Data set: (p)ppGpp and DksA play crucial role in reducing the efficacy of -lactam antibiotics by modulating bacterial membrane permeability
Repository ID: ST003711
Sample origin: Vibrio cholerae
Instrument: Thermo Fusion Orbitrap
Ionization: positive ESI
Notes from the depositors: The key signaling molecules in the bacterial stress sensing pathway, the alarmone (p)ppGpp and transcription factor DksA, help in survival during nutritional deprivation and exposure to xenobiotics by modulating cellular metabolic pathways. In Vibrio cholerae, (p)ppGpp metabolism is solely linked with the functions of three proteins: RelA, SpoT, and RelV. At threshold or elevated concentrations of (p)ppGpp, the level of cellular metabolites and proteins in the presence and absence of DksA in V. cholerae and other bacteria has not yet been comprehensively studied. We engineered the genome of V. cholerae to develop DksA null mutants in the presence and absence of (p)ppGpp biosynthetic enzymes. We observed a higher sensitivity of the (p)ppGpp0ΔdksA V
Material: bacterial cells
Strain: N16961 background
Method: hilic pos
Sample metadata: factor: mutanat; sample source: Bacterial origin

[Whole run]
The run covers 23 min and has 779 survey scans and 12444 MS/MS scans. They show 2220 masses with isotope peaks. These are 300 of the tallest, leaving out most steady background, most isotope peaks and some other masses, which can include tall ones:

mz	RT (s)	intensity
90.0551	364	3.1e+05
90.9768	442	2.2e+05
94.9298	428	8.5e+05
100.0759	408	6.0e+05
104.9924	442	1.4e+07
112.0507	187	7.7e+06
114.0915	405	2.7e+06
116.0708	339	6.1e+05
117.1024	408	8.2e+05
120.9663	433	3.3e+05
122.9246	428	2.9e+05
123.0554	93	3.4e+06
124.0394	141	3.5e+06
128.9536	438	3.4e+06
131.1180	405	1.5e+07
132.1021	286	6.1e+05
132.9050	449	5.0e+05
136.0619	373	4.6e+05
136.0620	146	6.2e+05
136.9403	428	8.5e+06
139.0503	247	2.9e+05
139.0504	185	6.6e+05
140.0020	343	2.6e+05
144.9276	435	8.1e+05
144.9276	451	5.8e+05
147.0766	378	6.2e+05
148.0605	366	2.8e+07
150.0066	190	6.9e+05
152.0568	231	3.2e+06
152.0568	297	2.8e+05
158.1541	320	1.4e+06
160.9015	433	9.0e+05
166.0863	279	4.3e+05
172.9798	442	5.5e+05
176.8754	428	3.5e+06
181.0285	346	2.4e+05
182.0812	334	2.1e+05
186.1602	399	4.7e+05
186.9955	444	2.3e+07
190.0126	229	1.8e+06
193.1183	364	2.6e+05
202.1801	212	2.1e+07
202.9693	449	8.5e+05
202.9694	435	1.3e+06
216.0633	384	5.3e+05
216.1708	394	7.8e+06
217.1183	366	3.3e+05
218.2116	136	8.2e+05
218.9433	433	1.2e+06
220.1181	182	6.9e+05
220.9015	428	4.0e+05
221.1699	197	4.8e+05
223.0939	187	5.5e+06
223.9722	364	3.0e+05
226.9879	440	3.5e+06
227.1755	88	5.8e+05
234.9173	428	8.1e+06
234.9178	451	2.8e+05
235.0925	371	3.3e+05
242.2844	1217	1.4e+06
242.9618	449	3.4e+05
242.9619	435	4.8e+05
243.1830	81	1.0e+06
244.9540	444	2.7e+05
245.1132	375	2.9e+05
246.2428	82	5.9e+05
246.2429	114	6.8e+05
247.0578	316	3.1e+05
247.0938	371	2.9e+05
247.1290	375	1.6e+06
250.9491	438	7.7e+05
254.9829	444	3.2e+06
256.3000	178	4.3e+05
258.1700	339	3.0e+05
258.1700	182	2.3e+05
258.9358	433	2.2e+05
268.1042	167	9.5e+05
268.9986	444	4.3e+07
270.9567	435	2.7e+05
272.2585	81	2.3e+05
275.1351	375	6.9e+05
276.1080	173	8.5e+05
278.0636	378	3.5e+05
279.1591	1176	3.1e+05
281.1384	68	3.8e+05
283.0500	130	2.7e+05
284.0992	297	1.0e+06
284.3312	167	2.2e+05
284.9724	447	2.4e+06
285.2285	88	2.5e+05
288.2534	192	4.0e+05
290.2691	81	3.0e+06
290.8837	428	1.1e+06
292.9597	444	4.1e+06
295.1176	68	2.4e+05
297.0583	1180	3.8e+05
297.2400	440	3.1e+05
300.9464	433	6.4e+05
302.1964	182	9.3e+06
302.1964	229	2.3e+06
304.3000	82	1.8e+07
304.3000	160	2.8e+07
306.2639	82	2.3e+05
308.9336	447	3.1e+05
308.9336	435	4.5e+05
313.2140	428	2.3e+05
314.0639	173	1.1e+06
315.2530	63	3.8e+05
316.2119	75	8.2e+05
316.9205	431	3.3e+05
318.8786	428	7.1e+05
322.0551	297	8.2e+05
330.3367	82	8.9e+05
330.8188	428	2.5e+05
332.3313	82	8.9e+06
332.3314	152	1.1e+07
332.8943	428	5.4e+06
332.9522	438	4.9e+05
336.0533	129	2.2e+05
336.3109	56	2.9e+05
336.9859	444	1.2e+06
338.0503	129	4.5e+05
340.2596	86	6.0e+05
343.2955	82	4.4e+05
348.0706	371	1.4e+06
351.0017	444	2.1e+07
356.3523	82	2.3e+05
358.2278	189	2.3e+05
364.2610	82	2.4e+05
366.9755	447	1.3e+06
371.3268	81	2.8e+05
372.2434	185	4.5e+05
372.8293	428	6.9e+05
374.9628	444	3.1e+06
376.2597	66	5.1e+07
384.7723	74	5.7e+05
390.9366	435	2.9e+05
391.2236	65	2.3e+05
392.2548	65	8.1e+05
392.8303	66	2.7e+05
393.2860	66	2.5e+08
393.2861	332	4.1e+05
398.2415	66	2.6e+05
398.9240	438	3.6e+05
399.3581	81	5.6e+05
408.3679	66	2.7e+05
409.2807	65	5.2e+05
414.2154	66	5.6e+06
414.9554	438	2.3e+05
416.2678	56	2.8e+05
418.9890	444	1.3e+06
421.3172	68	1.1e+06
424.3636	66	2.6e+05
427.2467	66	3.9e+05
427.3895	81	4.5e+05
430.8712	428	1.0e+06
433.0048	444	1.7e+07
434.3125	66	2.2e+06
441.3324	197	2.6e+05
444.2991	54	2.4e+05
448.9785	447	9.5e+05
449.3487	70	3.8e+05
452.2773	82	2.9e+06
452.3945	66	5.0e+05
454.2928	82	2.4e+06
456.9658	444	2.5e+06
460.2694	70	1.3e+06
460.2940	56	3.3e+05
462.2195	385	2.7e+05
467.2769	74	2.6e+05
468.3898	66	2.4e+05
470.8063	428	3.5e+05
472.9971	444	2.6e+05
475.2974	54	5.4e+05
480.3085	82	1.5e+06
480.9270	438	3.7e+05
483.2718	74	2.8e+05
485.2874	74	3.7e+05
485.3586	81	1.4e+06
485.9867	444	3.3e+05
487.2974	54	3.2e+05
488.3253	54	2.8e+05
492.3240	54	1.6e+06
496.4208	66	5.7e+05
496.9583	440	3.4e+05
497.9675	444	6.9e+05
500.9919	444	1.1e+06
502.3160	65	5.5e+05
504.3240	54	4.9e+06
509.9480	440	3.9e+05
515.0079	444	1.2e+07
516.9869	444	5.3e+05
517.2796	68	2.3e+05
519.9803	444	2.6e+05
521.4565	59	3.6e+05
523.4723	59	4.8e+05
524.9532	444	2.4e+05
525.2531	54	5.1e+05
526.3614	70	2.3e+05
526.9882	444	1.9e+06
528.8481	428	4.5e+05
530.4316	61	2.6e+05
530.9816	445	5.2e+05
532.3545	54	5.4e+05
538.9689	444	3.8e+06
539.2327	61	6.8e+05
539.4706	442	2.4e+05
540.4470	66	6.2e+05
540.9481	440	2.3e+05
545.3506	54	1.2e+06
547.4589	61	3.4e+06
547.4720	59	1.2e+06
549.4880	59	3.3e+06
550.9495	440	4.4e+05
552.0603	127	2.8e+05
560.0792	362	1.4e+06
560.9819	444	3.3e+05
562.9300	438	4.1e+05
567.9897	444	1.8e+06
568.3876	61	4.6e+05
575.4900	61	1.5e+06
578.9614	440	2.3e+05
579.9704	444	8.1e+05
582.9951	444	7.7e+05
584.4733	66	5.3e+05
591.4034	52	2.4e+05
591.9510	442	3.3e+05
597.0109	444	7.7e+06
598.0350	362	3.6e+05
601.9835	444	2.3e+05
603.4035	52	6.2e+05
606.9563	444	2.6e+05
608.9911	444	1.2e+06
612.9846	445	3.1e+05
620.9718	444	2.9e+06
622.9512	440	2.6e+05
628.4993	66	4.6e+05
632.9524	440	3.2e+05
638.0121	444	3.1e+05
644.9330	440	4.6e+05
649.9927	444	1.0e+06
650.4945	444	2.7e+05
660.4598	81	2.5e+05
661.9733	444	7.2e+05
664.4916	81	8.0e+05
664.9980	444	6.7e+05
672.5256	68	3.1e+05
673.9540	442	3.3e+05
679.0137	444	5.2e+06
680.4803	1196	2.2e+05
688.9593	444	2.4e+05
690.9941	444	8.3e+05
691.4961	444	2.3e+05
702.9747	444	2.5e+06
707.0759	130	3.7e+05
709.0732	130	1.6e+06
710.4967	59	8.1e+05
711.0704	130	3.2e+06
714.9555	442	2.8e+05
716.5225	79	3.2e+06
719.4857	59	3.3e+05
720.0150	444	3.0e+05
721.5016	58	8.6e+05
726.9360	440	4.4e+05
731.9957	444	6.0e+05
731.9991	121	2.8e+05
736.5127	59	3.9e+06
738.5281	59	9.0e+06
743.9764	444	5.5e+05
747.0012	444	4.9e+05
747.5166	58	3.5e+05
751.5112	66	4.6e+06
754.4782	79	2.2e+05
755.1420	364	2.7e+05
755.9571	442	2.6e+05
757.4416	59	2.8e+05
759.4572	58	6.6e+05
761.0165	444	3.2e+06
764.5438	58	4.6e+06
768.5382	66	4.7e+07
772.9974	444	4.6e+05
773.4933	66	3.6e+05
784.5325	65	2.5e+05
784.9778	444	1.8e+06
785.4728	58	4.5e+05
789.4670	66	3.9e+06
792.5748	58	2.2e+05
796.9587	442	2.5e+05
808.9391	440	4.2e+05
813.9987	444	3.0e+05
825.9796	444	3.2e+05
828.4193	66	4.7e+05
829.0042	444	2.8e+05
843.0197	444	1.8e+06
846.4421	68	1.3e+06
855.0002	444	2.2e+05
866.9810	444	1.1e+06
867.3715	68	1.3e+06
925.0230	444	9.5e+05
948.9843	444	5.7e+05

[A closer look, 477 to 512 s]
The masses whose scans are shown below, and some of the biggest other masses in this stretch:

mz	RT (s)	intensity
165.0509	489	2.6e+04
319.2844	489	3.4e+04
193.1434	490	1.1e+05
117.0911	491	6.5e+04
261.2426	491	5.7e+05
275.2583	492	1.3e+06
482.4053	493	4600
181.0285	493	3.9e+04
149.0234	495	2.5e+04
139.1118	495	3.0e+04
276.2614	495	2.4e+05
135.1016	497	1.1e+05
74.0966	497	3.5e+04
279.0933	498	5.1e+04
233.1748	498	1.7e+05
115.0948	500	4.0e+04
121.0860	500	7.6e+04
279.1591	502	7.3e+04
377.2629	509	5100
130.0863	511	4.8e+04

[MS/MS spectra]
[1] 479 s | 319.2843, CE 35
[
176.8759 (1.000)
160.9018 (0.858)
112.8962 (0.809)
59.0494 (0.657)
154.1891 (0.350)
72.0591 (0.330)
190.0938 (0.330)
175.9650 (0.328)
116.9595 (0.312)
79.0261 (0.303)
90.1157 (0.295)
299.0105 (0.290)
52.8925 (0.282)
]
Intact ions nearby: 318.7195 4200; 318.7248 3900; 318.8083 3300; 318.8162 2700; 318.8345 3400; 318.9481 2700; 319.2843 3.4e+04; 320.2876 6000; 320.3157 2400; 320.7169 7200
Tentative composition C18H39O4+. This ion alone may not settle the call. Some main peaks are unassigned, so the spectrum may be mixed.

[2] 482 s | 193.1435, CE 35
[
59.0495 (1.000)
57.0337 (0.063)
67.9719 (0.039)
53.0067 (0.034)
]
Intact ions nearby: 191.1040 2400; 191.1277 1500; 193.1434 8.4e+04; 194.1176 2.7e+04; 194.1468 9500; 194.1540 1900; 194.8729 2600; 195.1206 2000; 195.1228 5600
Ion C9H21O4+, likely [M+H]+ of C9H20O4; structure open.
Peak formulas, by exact mass: 57.0337 = C3H5O+; 59.0495 = C3H7O+

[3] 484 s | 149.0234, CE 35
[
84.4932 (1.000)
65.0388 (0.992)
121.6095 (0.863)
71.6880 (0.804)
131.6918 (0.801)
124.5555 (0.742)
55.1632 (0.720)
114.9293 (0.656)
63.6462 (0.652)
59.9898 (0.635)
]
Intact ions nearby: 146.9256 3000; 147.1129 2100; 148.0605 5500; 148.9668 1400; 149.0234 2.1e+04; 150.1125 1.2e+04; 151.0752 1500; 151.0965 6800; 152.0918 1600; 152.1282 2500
Ion formula C8H5O3+; adduct and structure open. Possibly formed in the source. Some main peaks are unassigned, so the spectrum may be mixed.

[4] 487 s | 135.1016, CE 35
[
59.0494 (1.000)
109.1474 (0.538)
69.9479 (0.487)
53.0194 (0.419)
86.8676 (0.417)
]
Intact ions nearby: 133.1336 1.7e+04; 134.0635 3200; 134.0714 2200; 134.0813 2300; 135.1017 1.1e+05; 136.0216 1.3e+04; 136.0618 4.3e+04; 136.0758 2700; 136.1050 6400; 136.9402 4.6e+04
Ion C6H15O3+, likely [M+H]+ of C6H14O3; structure open. Some main peaks are unassigned, so the spectrum may be mixed.

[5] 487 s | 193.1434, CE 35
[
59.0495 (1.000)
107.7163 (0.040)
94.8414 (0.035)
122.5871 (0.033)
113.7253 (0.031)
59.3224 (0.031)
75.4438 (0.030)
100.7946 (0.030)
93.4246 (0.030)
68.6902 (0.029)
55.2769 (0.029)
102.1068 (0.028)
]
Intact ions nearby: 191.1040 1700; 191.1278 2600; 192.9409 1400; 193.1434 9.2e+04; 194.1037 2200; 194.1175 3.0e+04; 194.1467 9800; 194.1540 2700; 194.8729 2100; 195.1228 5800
Ion C9H21O4+, likely [M+H]+ of C9H20O4; structure open. Class: Organooxygen compounds. This scan alone may not settle the call.
Candidates for C9H20O4 [M+H]+, with the chance of each: 2-[2-(2-hydroxypropoxy)propoxy]propan-1-ol, CC(O)COC(C)COC(C)CO: 13%; 3-[3-(3-hydroxypropoxy)propoxy]propan-1-ol, OCCCOCCCOCCCO: 9%; 1-[2-(2-hydroxypropoxy)propoxy]propan-2-ol, CC(O)COCC(C)OCC(C)O: 3%; none of these: 75%
Peak formulas, by exact mass: 59.0495 = C3H7O+

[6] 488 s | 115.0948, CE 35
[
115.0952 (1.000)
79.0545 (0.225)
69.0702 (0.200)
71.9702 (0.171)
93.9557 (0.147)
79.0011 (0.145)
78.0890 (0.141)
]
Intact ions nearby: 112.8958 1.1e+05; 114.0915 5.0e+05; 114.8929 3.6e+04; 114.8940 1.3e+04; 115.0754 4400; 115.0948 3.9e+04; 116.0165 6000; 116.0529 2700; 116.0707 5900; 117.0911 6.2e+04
Ion formula C6H12NO+; adduct and structure open. What was isolated is the M+1 isotope of that ion. The spectrum may be mixed.

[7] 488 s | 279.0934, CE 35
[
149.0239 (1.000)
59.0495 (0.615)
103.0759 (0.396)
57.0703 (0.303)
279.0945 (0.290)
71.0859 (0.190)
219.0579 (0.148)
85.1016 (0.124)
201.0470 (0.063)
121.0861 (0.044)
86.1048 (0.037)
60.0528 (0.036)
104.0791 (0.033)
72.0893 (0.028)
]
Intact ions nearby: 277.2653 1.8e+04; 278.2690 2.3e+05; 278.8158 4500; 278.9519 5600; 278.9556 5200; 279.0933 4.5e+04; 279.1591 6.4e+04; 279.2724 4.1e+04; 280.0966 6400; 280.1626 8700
Tentative composition C18H16OP+. Some main peaks are unassigned, so the spectrum may be mixed. The spectrum may be mixed.

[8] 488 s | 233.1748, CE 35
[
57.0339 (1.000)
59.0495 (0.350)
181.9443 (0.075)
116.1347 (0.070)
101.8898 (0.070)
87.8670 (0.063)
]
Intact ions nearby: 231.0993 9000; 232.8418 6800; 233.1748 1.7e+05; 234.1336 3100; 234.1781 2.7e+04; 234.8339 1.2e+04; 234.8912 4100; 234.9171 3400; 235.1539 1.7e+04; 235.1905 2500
Tentative composition C12H25O4+.
Candidates, with the chance of each: CC=COC(C)COCC(C)OCC(C)O as [M+H]+ (in silico): 5%; CC=COCC(C)OCC(C)OCC(C)O as [M+H]+: 4%; Tetrapropylene glycol, CC(O)COC(C)COC(C)COC(C)CO as [M+H-H2O]+: 4%; none of these: 87%
Peak formulas, by exact mass: 57.0339 = C3H5O+; 59.0495 = C3H7O+

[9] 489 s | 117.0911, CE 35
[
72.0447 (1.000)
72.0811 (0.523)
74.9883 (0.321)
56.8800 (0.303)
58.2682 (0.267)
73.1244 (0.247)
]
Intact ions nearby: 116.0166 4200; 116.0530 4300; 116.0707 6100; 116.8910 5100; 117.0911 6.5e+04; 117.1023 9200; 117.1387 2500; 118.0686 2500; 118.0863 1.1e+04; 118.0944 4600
Ion C6H13O2+, likely [M+H]+ of C6H12O2; structure open. Some main peaks are unassigned, so the spectrum may be mixed.

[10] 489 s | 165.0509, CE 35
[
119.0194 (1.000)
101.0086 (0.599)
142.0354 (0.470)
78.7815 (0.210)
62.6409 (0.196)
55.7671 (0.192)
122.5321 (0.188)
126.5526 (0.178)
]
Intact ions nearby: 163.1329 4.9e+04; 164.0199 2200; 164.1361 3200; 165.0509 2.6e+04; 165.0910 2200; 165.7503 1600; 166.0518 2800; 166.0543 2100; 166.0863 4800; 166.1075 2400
Likely magnesium adduct ion: MgC6H9N2O2+.

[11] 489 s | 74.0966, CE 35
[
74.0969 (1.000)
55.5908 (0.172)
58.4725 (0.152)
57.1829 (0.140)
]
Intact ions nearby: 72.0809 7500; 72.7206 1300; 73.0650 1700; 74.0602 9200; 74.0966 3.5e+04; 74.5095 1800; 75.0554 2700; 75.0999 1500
Tentative composition C4H12N+. This scan alone may not settle the call.

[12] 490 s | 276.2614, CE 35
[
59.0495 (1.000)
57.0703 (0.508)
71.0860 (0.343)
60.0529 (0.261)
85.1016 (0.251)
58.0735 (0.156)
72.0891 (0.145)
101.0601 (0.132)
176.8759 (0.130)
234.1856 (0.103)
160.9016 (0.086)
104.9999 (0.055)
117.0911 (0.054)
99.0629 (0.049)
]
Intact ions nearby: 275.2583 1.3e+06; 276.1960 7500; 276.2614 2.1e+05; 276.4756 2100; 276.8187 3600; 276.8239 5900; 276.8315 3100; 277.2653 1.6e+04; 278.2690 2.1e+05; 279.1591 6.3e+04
Ion C16H35O3+, likely [M+H]+ of C16H34O3; structure open. What was isolated is the M+1 isotope of that ion.

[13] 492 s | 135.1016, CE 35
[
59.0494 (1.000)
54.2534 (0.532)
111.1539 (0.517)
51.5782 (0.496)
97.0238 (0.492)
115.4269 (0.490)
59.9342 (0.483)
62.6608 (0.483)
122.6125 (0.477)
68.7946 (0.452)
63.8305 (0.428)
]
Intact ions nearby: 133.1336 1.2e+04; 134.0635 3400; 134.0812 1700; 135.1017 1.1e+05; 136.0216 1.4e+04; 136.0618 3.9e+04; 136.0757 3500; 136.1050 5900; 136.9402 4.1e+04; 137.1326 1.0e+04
Ion C6H15O3+, likely [M+H]+ of C6H14O3; structure open. Some main peaks are unassigned, so the spectrum may be mixed.

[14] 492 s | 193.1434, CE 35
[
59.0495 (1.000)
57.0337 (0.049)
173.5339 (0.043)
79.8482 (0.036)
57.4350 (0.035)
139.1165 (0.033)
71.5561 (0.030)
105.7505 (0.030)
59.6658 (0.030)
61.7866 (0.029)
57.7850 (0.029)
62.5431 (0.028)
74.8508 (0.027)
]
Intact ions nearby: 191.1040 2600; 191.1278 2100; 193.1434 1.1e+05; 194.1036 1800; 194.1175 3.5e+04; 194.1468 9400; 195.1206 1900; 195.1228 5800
Ion formula C9H21O4+; adduct and structure open.
Peak formulas, by exact mass: 57.0337 = C3H5O+; 59.0495 = C3H7O+

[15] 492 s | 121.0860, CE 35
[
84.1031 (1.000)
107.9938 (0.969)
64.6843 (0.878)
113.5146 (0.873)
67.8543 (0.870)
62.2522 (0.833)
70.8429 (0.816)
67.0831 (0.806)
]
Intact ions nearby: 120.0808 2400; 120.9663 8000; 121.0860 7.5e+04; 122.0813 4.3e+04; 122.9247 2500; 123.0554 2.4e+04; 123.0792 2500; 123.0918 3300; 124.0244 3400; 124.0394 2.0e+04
Ion C5H13O3+, likely [M+H]+ of C5H12O3; structure open. Some main peaks are unassigned, so the spectrum may be mixed.

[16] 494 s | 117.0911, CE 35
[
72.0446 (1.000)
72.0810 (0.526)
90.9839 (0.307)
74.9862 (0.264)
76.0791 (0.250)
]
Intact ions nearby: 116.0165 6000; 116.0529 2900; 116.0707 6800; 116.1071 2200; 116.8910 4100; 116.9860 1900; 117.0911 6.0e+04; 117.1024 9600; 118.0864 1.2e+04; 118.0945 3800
Ion C6H13O2+, likely [M+H]+ of C6H12O2; structure open. Some main peaks are unassigned, so the spectrum may be mixed.

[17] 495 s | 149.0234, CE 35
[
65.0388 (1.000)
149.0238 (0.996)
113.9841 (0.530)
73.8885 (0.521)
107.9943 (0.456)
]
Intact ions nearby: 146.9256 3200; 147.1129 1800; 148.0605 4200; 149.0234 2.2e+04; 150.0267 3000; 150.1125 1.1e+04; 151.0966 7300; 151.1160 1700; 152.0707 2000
Ion formula C8H5O3+; adduct and structure open. Possibly formed in the source.

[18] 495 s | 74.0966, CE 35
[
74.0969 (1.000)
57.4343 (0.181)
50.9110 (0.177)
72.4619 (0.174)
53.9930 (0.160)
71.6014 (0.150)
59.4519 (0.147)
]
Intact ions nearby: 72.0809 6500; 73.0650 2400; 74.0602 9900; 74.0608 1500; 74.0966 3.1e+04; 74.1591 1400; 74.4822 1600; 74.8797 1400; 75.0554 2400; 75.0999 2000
Ion formula C4H12N+; adduct and structure open. This scan alone may not settle the call.

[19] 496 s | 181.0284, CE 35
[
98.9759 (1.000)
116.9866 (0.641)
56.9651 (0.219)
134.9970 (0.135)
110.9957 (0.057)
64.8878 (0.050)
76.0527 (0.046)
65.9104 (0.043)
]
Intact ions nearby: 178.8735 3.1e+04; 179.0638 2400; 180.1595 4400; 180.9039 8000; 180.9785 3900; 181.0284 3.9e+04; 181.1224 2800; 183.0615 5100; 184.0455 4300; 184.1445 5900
Reads as inorganic or metal-containing ion.

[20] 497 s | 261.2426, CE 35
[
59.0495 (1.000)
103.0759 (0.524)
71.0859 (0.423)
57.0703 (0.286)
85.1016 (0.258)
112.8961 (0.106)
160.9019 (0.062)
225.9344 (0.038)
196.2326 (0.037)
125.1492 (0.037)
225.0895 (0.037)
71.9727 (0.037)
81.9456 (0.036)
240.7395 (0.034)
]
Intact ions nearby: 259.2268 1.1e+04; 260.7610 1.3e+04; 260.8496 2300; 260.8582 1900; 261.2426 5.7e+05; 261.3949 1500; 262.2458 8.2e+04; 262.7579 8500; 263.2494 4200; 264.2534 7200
Ion C15H33O3+, likely [M+H]+ of C15H32O3; structure open. Class: Organooxygen compounds.
Candidates for C15H32O3 [M+H]+, with the chance of each: 1-[2-(2-methoxyethoxy)ethoxy]decane, CCCCCCCCCCOCCOCCOC: 45%; none of these: 55%
Peak formulas, by exact mass: 57.0703 = C4H9+; 59.0495 = C3H7O+; 71.0859 = C5H11+; 85.1016 = C6H13+; 103.0759 = C5H11O2+

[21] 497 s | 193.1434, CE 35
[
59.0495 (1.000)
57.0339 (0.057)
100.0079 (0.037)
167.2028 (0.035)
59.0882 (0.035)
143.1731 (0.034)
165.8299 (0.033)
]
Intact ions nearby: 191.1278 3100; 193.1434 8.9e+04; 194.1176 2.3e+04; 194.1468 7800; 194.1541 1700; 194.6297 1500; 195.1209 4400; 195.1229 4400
Ion formula C9H21O4+; adduct and structure open.
Candidates for C9H20O4 [M+H]+, with the chance of each: 1-[2-(1-hydroxypropoxy)propoxy]propan-1-ol, CCC(O)OCC(C)OC(O)CC: 26%; 2-[2-(2-hydroxypropoxy)propoxy]propan-1-ol, CC(O)COC(C)COC(C)CO: 16%; none of these: 58%
Peak formulas, by exact mass: 57.0339 = C3H5O+; 59.0495 = C3H7O+

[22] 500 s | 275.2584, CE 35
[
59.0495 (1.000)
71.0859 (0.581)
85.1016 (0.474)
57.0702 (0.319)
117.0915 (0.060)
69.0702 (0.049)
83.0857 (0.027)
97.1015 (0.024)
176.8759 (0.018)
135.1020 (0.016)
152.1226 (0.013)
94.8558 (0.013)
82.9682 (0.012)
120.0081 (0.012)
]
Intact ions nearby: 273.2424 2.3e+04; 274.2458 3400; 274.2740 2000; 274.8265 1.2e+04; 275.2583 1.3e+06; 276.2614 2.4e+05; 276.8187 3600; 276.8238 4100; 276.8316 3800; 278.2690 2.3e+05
Ion C16H35O3+, likely [M+H]+ of C16H34O3; structure open.
Candidates for C16H34O3 [M+H]+, with the chance of each: 1-(1-decoxypropan-2-yloxy)propan-2-ol, CCCCCCCCCCOCC(C)OCC(C)O: 11%; CC(C)CCCC(C)CCOCC(C)OCC(C)O (in silico): 8%; none of these: 81%
Peak formulas, by exact mass: 57.0702 = C4H9+; 59.0495 = C3H7O+; 69.0702 = C5H9+; 71.0859 = C5H11+; 85.1016 = C6H13+; 117.0915 = C6H13O2+

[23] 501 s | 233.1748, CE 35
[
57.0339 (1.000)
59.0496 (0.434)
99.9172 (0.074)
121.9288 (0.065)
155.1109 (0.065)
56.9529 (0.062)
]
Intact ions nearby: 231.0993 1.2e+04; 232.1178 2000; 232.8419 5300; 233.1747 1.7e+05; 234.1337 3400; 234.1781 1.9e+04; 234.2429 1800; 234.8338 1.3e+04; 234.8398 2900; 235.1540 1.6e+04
Ion formula C12H25O4+; adduct and structure open.
Peak formulas, by exact mass: 57.0339 = C3H5O+; 59.0496 = C3H7O+

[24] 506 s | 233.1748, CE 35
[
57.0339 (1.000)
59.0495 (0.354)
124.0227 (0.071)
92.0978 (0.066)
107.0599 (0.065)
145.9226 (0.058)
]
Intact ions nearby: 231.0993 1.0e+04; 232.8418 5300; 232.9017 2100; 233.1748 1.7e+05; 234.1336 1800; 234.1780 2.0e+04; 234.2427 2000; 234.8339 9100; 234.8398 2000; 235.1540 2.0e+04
Ion formula C12H25O4+; adduct and structure open.
Peak formulas, by exact mass: 57.0339 = C3H5O+; 59.0495 = C3H7O+

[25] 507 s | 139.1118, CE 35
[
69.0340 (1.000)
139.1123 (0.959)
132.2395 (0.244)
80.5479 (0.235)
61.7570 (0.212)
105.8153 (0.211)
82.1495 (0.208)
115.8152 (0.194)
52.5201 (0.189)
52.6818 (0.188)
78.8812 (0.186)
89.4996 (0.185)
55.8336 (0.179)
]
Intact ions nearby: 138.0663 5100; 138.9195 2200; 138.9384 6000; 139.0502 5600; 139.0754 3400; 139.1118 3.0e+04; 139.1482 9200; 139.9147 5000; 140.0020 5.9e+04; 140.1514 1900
Ion formula C9H15O+; adduct and structure open. This scan alone may not settle the call. Some main peaks are unassigned, so the spectrum may be mixed.

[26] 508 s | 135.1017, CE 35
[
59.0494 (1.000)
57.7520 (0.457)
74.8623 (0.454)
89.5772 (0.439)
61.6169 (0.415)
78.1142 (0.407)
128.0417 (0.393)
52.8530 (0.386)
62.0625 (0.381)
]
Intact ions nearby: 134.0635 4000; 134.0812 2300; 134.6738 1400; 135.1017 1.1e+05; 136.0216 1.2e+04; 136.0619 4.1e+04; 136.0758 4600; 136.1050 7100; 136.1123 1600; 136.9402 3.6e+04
Ion C6H15O3+, likely [M+H]+ of C6H14O3; structure open. Some main peaks are unassigned, so the spectrum may be mixed.

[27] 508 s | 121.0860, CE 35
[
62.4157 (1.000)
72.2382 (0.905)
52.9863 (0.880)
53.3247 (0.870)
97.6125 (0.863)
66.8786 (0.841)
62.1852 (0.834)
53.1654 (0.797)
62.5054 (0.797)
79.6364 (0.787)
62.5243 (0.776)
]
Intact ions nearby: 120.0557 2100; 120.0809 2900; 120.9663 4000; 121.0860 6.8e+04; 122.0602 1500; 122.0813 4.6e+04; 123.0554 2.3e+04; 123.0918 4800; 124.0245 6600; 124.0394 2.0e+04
Ion formula C5H13O3+; adduct and structure open. This scan alone may not settle the call. Some main peaks are unassigned, so the spectrum may be mixed.

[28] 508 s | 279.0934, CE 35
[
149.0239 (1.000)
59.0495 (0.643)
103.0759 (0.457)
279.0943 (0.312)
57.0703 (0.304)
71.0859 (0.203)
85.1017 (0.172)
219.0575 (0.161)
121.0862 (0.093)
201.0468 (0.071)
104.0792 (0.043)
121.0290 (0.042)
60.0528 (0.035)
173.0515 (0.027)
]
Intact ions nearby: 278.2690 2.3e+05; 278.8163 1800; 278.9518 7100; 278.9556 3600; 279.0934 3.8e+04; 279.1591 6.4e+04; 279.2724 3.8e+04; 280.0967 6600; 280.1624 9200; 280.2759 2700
Tentative composition C18H16OP+. The spectrum may be mixed.

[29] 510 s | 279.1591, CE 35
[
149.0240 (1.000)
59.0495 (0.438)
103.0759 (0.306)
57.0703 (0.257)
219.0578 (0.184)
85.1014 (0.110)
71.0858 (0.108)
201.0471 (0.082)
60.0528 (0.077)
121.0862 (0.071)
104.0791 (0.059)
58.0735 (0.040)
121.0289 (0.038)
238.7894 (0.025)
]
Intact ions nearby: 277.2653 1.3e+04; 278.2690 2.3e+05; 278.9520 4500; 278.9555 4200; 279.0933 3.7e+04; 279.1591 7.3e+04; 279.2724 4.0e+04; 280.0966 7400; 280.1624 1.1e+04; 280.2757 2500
Ion formula C16H23O4+; adduct and structure open. Class: Benzene and substituted derivatives.
Candidates for C16H22O4 [M+H]+, with the chance of each: Octyl hydrogen phthalate, CCCCCCCCOC(=O)c1ccccc1C(=O)O: 19%; Diisobutyl phthalate, CC(C)COC(=O)c1ccccc1C(=O)OCC(C)C: 7%; Dibutyl phthalate, CCCCOC(=O)c1ccccc1C(=O)OCCCC: 5%; none of these: 69%
Peak formulas, by exact mass: 57.0703 = C4H9+; 59.0495 = C3H7O+; 71.0858 = C5H11+; 85.1014 = C6H13+; 103.0759 = C5H11O2+; 121.0862 = C5H13O3+; 149.0240 = C8H5O3+

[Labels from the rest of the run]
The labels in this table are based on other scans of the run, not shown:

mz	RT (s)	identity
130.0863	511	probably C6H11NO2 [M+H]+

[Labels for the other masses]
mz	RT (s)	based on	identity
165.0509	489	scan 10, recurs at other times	probably a magnesium adduct ion (perhaps background, or a peak's tail)
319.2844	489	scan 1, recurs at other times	tentatively C18H39O4+ (the spectrum may be mixed) (perhaps background, or a peak's tail)
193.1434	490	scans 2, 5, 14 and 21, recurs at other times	probably C9H20O4 [M+H]+ (perhaps background, or a peak's tail)
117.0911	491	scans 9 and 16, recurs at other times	probably C6H12O2 [M+H]+ (the spectrum may be mixed) (perhaps background, or a peak's tail)
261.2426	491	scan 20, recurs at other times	probably C15H32O3 [M+H]+ (perhaps background, or a peak's tail)
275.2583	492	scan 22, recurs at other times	probably C16H34O3 [M+H]+ (perhaps background, or a peak's tail)
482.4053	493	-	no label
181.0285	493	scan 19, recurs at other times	probably an inorganic or metal-containing ion (perhaps background, or a peak's tail)
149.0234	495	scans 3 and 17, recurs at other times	probably C8H5O3+ (the spectrum may be mixed) (perhaps background, or a peak's tail)
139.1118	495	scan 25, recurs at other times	probably C9H15O+ (the spectrum may be mixed) (perhaps background, or a peak's tail)
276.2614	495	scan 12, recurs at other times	perhaps an isotope peak of C16H35O3+ (perhaps background, or a peak's tail)
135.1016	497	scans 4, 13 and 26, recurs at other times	probably C6H14O3 [M+H]+ (the spectrum may be mixed) (perhaps background, or a peak's tail)
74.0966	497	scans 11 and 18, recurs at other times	tentatively C4H12N+ (perhaps background, or a peak's tail)
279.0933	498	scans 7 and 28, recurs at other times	tentatively C18H16OP+ (the spectrum may be mixed) (perhaps background, or a peak's tail)
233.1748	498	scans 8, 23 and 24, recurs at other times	tentatively C12H25O4+ (perhaps background, or a peak's tail)
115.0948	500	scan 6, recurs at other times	perhaps an isotope peak of C6H12NO+ (perhaps background, or a peak's tail)
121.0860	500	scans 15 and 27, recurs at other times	probably C5H12O3 [M+H]+ (the spectrum may be mixed) (perhaps background, or a peak's tail)
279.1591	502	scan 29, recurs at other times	C16H23O4+ (perhaps background, or a peak's tail)
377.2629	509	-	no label